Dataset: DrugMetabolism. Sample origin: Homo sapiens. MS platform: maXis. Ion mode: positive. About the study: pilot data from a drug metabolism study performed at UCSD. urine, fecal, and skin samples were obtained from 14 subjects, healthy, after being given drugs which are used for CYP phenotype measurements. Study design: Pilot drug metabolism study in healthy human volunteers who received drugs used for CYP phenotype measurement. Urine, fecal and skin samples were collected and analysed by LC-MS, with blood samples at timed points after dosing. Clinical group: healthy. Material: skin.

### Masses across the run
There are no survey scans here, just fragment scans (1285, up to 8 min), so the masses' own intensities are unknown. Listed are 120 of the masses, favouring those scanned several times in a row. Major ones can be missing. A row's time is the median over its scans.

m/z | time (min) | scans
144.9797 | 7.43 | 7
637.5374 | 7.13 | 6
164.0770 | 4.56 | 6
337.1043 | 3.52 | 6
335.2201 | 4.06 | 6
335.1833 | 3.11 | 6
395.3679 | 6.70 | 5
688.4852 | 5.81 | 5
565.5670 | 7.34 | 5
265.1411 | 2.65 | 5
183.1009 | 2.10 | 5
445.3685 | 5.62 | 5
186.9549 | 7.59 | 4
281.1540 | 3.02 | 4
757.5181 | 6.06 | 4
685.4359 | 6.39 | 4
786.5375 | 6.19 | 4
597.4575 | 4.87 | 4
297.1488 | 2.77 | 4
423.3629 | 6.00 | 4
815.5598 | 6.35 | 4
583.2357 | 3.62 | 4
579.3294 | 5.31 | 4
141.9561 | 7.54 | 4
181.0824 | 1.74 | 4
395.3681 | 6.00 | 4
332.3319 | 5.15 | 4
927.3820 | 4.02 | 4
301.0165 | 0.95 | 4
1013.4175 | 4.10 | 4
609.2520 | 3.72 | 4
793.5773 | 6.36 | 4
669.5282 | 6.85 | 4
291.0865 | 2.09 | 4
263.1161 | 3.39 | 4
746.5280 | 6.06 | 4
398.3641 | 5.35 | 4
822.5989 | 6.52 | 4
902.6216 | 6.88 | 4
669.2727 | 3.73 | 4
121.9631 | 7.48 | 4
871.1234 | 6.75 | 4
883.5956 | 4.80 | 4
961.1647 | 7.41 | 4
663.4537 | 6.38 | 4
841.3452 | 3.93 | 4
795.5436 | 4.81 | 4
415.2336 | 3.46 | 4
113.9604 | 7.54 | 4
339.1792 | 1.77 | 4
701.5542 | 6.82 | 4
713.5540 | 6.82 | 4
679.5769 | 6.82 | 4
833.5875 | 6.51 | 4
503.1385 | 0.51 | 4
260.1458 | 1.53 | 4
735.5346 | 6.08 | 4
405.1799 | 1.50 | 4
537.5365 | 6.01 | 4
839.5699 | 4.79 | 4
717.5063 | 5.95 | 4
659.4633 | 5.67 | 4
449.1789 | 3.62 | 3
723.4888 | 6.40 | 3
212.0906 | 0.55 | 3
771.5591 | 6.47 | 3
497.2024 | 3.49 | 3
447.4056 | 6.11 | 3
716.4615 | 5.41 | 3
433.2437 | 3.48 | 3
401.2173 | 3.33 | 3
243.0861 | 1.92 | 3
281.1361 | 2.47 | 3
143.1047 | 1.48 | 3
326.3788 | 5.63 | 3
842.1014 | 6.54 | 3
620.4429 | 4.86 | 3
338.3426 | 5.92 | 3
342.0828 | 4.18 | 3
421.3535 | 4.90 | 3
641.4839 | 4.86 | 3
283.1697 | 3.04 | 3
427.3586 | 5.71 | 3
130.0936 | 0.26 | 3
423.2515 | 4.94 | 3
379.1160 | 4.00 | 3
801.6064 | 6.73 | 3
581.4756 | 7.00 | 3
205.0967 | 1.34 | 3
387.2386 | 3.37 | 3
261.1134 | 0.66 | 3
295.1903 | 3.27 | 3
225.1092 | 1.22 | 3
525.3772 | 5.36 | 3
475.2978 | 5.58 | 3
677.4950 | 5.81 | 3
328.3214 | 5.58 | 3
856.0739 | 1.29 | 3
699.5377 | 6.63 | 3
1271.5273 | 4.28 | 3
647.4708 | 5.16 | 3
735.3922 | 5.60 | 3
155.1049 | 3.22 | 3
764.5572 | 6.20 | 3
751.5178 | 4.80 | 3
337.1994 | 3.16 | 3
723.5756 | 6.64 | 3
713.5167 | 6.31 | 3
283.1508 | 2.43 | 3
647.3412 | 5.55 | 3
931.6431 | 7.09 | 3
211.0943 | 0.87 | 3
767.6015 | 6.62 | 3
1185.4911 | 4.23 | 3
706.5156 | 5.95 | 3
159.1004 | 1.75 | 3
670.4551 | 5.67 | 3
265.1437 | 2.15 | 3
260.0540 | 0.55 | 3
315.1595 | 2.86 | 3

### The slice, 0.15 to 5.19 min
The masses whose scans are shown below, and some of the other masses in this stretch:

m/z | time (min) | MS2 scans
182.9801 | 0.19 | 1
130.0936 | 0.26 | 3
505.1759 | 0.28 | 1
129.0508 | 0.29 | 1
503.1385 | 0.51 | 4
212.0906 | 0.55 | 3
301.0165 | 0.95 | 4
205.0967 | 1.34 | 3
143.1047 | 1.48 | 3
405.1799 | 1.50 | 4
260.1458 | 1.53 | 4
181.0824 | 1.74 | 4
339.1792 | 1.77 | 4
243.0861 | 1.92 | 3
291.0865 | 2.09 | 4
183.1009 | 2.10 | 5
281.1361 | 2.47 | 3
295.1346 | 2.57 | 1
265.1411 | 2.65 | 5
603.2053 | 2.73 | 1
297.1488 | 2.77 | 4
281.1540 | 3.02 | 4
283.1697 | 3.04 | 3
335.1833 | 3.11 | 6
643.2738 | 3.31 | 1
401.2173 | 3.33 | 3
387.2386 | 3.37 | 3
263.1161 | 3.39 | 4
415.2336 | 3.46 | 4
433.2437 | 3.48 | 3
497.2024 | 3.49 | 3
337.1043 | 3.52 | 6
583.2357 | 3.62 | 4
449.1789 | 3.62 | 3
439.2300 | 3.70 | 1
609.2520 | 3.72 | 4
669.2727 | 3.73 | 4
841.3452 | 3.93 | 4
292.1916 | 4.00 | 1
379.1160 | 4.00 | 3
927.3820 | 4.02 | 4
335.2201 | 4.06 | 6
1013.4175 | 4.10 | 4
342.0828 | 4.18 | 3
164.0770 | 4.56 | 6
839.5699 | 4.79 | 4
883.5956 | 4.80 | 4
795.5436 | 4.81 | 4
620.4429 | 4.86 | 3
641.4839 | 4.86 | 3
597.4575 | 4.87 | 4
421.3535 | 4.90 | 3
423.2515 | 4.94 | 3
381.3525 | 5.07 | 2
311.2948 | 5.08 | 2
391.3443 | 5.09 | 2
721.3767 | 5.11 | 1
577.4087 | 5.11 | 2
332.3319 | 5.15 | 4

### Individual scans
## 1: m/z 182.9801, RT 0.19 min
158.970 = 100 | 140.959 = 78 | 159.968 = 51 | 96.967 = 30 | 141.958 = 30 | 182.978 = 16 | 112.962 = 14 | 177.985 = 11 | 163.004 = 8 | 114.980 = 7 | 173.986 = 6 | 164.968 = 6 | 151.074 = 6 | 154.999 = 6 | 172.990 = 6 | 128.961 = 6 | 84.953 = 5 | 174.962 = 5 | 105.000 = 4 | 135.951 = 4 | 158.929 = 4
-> Likely inorganic or metal-containing ion.

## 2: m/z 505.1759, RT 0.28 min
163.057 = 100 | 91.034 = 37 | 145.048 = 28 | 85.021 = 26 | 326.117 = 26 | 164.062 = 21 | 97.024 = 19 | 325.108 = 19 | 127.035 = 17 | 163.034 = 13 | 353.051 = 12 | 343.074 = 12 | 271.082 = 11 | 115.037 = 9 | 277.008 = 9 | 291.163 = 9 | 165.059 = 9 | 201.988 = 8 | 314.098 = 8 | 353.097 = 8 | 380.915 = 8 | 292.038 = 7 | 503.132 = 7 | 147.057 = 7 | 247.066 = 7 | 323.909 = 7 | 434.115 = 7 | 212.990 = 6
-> Ion C18H33O16+, likely [M+H]+ of C18H32O16; structure open. Some main peaks are unassigned, so the spectrum may be mixed.

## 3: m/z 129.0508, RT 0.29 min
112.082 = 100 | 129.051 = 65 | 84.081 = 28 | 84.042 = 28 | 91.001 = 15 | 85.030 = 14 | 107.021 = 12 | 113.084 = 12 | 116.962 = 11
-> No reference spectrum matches. Formula: undetermined.

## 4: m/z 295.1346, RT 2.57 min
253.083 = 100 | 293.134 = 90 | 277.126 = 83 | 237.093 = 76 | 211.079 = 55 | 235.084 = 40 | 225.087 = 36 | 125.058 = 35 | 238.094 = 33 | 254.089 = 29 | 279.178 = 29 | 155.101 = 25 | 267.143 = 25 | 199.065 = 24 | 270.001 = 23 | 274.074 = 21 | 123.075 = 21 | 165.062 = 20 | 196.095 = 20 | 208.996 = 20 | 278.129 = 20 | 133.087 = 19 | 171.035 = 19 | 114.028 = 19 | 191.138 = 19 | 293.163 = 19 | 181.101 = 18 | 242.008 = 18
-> Tentative composition C19H19O3+. This scan alone may not settle the call.

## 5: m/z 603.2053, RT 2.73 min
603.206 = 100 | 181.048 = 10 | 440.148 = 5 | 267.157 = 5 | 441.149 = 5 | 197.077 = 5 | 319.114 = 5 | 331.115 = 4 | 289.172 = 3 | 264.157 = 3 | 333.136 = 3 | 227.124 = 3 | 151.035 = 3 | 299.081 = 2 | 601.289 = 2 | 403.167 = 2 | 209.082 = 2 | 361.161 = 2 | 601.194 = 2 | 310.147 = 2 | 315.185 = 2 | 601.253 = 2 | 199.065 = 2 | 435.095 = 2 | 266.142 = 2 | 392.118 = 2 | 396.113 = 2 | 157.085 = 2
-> Tentative composition C28H36NaO13+.
Peaks: m/z 603.206 C28H36NaO13+ (precursor); m/z 441.149 C22H26NaO8+; m/z 435.095 C20H19O11+; m/z 333.136 C11H25O11+; m/z 227.124 C10H20NaO4+; m/z 197.077 C8H14NaO4+; m/z 157.085 C8H13O3+; m/z 151.035 C6H8NaO3+

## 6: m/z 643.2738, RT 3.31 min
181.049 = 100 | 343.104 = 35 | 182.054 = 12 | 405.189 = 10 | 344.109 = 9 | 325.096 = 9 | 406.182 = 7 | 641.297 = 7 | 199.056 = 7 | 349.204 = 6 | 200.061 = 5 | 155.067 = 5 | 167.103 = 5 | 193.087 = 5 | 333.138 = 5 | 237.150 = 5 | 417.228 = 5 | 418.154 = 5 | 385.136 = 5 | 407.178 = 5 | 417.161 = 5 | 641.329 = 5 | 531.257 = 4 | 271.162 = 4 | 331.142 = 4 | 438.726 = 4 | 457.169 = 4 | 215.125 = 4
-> Ion C34H43O12+, likely [M+H]+ of C34H42O12; structure open. Class: Tannins. This scan alone may not settle the call.
Structure candidates for C34H42O12 [M+H]+, most likely first: COc1cc(C(=O)OCC2OC(OC(CCCCc3ccc(O)cc3)CCc3ccc(O)cc3)C(O)C(O)C2O)cc(OC)c1O (in silico) 0.11; none of these 0.89
Peaks: m/z 531.257 C29H39O9+; m/z 457.169 C21H29O11+; m/z 405.189 C22H29O7+; m/z 385.136 C14H25O12+; m/z 343.104 C15H19O9+; m/z 333.138 C11H25O11+; m/z 237.150 C14H21O3+; m/z 215.125 C11H19O4+; m/z 193.087 C11H13O3+; m/z 181.049 C9H9O4+

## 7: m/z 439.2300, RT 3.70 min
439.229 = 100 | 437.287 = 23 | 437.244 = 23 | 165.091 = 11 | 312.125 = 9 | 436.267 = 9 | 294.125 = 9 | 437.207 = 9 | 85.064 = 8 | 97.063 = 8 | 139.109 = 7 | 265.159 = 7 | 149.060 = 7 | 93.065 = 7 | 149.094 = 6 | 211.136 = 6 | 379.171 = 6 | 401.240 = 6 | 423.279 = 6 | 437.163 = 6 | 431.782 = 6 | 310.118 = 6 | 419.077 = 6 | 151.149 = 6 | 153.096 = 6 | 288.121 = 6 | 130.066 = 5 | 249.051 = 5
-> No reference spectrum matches. Formula: undetermined. Low-mass fragments fit 151.149 C11H19+.

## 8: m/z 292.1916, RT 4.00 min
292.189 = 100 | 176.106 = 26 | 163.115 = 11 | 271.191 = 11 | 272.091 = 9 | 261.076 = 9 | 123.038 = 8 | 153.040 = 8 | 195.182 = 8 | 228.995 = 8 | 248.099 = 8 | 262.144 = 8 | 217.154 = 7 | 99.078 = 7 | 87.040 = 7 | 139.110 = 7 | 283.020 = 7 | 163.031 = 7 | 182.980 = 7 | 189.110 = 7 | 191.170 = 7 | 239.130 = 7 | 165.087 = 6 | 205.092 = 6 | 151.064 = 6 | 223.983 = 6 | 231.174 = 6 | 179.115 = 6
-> Tentative composition C17H26NO3+. This scan alone may not settle the call.

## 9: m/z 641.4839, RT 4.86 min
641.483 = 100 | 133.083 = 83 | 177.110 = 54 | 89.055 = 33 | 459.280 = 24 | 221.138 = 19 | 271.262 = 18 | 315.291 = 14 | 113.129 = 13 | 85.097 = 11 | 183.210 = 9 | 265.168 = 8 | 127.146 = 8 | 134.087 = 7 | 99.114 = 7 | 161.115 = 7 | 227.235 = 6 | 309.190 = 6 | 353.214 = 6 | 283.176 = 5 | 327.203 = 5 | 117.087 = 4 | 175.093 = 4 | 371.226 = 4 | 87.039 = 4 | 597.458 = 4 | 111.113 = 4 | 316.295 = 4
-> Ion formula C33H69O11+; adduct and structure open.

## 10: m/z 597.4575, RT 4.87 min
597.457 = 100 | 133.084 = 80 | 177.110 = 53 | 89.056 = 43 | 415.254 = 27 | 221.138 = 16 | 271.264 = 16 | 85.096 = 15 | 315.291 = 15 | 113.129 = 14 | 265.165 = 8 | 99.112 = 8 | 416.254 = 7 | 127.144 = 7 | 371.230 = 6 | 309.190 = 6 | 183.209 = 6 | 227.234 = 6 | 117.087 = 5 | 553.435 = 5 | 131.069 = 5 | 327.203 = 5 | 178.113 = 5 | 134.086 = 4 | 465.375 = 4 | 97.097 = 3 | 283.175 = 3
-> Ion C31H65O10+, likely [M+H]+ of C31H64O10; structure open.

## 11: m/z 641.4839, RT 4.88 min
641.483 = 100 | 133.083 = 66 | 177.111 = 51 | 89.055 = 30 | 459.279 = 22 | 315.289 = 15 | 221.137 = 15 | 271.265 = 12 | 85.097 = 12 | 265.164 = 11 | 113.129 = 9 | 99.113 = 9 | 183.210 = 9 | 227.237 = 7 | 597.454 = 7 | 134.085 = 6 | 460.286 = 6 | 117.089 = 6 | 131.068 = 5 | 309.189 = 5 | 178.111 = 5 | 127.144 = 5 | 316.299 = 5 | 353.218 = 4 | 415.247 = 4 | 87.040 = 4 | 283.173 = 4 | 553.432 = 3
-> Tentative composition C33H69O11+. This scan alone may not settle the call.

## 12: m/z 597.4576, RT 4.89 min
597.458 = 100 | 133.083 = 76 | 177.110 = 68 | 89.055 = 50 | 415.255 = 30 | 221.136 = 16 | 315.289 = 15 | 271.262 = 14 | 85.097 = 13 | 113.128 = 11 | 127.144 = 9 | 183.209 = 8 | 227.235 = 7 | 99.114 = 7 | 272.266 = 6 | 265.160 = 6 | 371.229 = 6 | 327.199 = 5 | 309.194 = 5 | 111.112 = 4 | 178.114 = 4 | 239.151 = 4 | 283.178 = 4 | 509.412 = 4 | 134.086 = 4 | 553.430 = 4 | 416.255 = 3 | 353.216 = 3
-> Ion C31H65O10+, likely [M+H]+ of C31H64O10; structure open.

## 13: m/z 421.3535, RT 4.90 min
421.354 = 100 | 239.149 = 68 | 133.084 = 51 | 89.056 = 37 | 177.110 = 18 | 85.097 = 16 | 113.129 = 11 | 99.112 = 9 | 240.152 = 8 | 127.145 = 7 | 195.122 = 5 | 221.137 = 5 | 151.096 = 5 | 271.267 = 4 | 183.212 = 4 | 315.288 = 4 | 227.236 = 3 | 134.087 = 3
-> Ion formula C23H49O6+; adduct and structure open. This scan alone may not settle the call.

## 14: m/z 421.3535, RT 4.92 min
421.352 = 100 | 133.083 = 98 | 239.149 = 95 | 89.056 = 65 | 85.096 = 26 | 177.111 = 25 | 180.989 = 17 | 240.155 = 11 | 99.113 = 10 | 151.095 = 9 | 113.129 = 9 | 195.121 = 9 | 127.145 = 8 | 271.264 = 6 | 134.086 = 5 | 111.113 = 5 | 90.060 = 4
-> Ion formula C23H49O6+; adduct and structure open. This scan alone may not settle the call.

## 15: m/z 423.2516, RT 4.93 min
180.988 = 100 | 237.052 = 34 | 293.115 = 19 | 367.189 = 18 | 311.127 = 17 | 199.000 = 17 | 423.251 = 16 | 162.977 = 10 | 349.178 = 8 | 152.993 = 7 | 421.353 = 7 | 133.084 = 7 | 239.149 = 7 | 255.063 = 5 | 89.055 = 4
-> [M+H]+ of C20H39O7P, probably dibutyl 2-dibutoxyphosphorylbutanedioate, CCCCOC(=O)CC(C(=O)OCCCC)P(=O)(OCCCC)OCCCC.
Structure candidates for C20H39O7P [M+H]+, most likely first: dibutyl 2-dibutoxyphosphorylbutanedioate, CCCCOC(=O)CC(C(=O)OCCCC)P(=O)(OCCCC)OCCCC 0.76; none of these 0.24
Peaks: m/z 423.251 C20H40O7P+ (precursor); m/z 367.189 C16H32O7P+ loss of C4H8; m/z 349.178 C16H30O6P+ loss of C4H10O; m/z 311.127 C12H24O7P+; m/z 293.115 C12H22O6P+; m/z 255.063 C8H16O7P+; m/z 237.052 C8H14O6P+; m/z 180.988 C4H6O6P+; m/z 162.977 C4H4O5P+; m/z 152.993 C3H6O5P+; m/z 133.084 C6H13O3+

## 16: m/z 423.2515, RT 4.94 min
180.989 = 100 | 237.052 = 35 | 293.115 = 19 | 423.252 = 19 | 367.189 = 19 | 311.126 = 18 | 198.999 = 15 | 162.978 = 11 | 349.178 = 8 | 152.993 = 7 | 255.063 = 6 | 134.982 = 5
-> [M+H]+ of C20H39O7P, probably dibutyl 2-dibutoxyphosphorylbutanedioate, CCCCOC(=O)CC(C(=O)OCCCC)P(=O)(OCCCC)OCCCC.
Structure candidates for C20H39O7P [M+H]+, most likely first: dibutyl 2-dibutoxyphosphorylbutanedioate, CCCCOC(=O)CC(C(=O)OCCCC)P(=O)(OCCCC)OCCCC 0.76; none of these 0.24
Peaks: m/z 423.252 C20H40O7P+ (precursor); m/z 367.189 C16H32O7P+ loss of C4H8; m/z 349.178 C16H30O6P+ loss of C4H10O; m/z 311.126 C12H24O7P+; m/z 293.115 C12H22O6P+; m/z 255.063 C8H16O7P+; m/z 237.052 C8H14O6P+; m/z 198.999 C4H8O7P+; m/z 180.989 C4H6O6P+; m/z 162.978 C4H4O5P+; m/z 152.993 C3H6O5P+; m/z 134.982 C3H4O4P+

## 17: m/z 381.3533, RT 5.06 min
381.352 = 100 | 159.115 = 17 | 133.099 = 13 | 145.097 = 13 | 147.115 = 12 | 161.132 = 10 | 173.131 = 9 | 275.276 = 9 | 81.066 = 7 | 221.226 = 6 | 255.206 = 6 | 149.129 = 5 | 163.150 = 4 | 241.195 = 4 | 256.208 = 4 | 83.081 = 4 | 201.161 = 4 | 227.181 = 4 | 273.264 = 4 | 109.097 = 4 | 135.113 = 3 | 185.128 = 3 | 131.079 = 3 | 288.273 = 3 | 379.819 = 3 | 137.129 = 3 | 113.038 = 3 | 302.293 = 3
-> Tentative composition C28H45+. This scan alone may not settle the call.

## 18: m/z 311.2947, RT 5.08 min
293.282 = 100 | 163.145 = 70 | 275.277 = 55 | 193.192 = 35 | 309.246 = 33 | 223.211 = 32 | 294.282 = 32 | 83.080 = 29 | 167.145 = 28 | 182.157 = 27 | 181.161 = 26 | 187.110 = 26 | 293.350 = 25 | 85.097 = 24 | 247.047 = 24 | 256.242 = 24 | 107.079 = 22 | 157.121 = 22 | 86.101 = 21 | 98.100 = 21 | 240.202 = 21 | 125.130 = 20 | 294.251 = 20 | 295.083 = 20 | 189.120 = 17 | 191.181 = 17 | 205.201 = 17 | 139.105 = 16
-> Tentative composition C20H39O2+.

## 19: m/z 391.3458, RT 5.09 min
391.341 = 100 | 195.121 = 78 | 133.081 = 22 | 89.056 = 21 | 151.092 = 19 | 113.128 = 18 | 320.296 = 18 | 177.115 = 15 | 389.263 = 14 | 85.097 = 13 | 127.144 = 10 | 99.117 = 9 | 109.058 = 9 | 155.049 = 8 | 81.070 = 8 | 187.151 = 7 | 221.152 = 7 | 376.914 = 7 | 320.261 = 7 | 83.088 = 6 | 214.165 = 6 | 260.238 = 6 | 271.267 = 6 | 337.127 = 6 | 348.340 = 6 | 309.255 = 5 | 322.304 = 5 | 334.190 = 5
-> Tentative composition C22H47O5+. This scan alone may not settle the call.

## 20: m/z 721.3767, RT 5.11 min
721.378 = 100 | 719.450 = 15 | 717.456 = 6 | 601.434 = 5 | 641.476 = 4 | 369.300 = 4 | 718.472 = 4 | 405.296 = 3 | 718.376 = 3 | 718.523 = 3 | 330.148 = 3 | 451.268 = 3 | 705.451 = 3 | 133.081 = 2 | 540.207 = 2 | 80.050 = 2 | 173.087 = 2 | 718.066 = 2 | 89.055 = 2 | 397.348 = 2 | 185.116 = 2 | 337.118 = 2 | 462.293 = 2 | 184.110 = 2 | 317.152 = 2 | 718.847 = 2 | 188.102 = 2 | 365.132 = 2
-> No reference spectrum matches. Formula: undetermined. Low-mass fragments fit 80.050 C5H6N+.

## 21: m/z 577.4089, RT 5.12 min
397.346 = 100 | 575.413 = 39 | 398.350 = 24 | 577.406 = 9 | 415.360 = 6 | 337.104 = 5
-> Tentative composition C34H57O7+. This scan alone may not settle the call.
Structure candidates for C34H56O7 [M+H]+, most likely first: CC1CCC2(CC3CC4C5CCC6CC(OC7OC(CO)C(O)C(O)C7O)CCC6(C)C5CCC4(C)C3C2C)OC1 0.16; CC(C)C(C)CCC(C)C1CCC2C3CC=C4CC(OC5OC(CO)C(O)C(O)C5O)CCC4(C)C3C(=O)CC12C 0.10; none of these 0.74
Peaks: m/z 577.406 C34H57O7+ (precursor); m/z 397.346 C28H45O+

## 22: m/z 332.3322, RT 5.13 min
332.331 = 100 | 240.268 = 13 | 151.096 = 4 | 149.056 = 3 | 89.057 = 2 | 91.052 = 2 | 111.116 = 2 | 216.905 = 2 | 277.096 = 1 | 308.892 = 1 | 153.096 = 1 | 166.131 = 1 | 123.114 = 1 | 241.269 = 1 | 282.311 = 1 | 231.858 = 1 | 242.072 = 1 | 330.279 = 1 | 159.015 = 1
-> [M]+ of C23H42N; probably Benzyl-dimethyl-tetradecylammonium, CCCCCCCCCCCCCC[N+](C)(C)Cc1ccccc1 or a near isomer.

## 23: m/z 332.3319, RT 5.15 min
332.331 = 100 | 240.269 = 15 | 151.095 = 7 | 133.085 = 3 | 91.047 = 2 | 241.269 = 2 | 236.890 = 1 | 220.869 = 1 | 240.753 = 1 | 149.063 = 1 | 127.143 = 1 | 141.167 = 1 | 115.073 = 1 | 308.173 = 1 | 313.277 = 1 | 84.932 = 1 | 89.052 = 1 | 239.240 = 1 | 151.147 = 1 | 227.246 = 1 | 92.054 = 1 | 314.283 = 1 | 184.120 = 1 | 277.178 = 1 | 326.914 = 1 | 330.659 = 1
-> Tentatively Benzyl-dimethyl-tetradecylammonium, CCCCCCCCCCCCCC[N+](C)(C)Cc1ccccc1 or a related isomer (C23H42N, [M]+). Class: Benzene and substituted derivatives.
Peaks: m/z 332.331 C23H42N+ (precursor); m/z 240.269 C16H34N+ loss of C7H8; m/z 151.147 C11H19+

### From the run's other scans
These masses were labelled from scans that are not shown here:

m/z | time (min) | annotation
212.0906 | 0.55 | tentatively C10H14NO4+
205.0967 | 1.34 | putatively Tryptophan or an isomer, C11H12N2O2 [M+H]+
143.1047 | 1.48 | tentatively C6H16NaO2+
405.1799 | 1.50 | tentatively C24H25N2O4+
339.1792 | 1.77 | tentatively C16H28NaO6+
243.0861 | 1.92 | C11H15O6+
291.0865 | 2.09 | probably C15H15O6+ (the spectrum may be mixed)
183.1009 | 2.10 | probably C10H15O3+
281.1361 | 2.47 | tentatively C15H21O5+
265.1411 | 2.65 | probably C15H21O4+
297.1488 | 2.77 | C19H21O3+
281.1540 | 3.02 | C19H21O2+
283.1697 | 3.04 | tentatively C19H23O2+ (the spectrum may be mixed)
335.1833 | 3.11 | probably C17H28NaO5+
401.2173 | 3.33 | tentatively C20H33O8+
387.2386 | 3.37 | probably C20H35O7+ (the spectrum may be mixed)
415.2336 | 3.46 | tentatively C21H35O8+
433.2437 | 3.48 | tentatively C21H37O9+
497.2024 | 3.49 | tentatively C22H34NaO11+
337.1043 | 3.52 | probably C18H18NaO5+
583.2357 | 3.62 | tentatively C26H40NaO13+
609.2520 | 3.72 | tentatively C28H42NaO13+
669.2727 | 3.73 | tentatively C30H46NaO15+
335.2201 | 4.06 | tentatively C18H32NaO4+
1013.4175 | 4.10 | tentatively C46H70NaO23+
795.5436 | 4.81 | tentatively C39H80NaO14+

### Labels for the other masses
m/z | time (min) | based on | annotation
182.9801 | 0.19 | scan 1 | probably an inorganic or metal-containing ion
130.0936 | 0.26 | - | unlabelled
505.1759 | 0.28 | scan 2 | probably C18H32O16 [M+H]+ (the spectrum may be mixed)
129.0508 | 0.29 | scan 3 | unlabelled
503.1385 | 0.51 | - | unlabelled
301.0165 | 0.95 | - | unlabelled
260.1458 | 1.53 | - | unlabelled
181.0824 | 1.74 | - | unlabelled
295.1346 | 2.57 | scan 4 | tentatively C19H19O3+
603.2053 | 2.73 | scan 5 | tentatively C28H36NaO13+
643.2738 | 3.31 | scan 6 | probably C34H42O12 [M+H]+
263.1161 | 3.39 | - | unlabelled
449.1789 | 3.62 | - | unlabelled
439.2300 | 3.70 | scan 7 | unlabelled
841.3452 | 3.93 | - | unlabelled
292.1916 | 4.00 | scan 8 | tentatively C17H26NO3+
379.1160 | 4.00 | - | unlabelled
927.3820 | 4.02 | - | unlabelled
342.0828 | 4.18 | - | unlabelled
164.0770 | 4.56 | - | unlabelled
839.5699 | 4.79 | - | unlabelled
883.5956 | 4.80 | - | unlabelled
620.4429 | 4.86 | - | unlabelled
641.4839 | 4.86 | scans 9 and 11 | probably C33H69O11+
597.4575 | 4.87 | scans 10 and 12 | probably C31H64O10 [M+H]+
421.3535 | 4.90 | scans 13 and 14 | probably C23H49O6+
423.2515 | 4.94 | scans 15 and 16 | likely dibutyl 2-dibutoxyphosphorylbutanedioate, C20H39O7P [M+H]+, usually a lab contaminant
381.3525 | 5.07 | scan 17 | tentatively C28H45+
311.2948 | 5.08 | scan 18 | tentatively C20H39O2+
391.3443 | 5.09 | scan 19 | tentatively C22H47O5+
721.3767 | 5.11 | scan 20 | unlabelled
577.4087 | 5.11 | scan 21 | tentatively C34H57O7+
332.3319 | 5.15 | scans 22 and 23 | likely Benzyl-dimethyl-tetradecylammonium or an isomer, C23H42N [M]+, usually a lab contaminant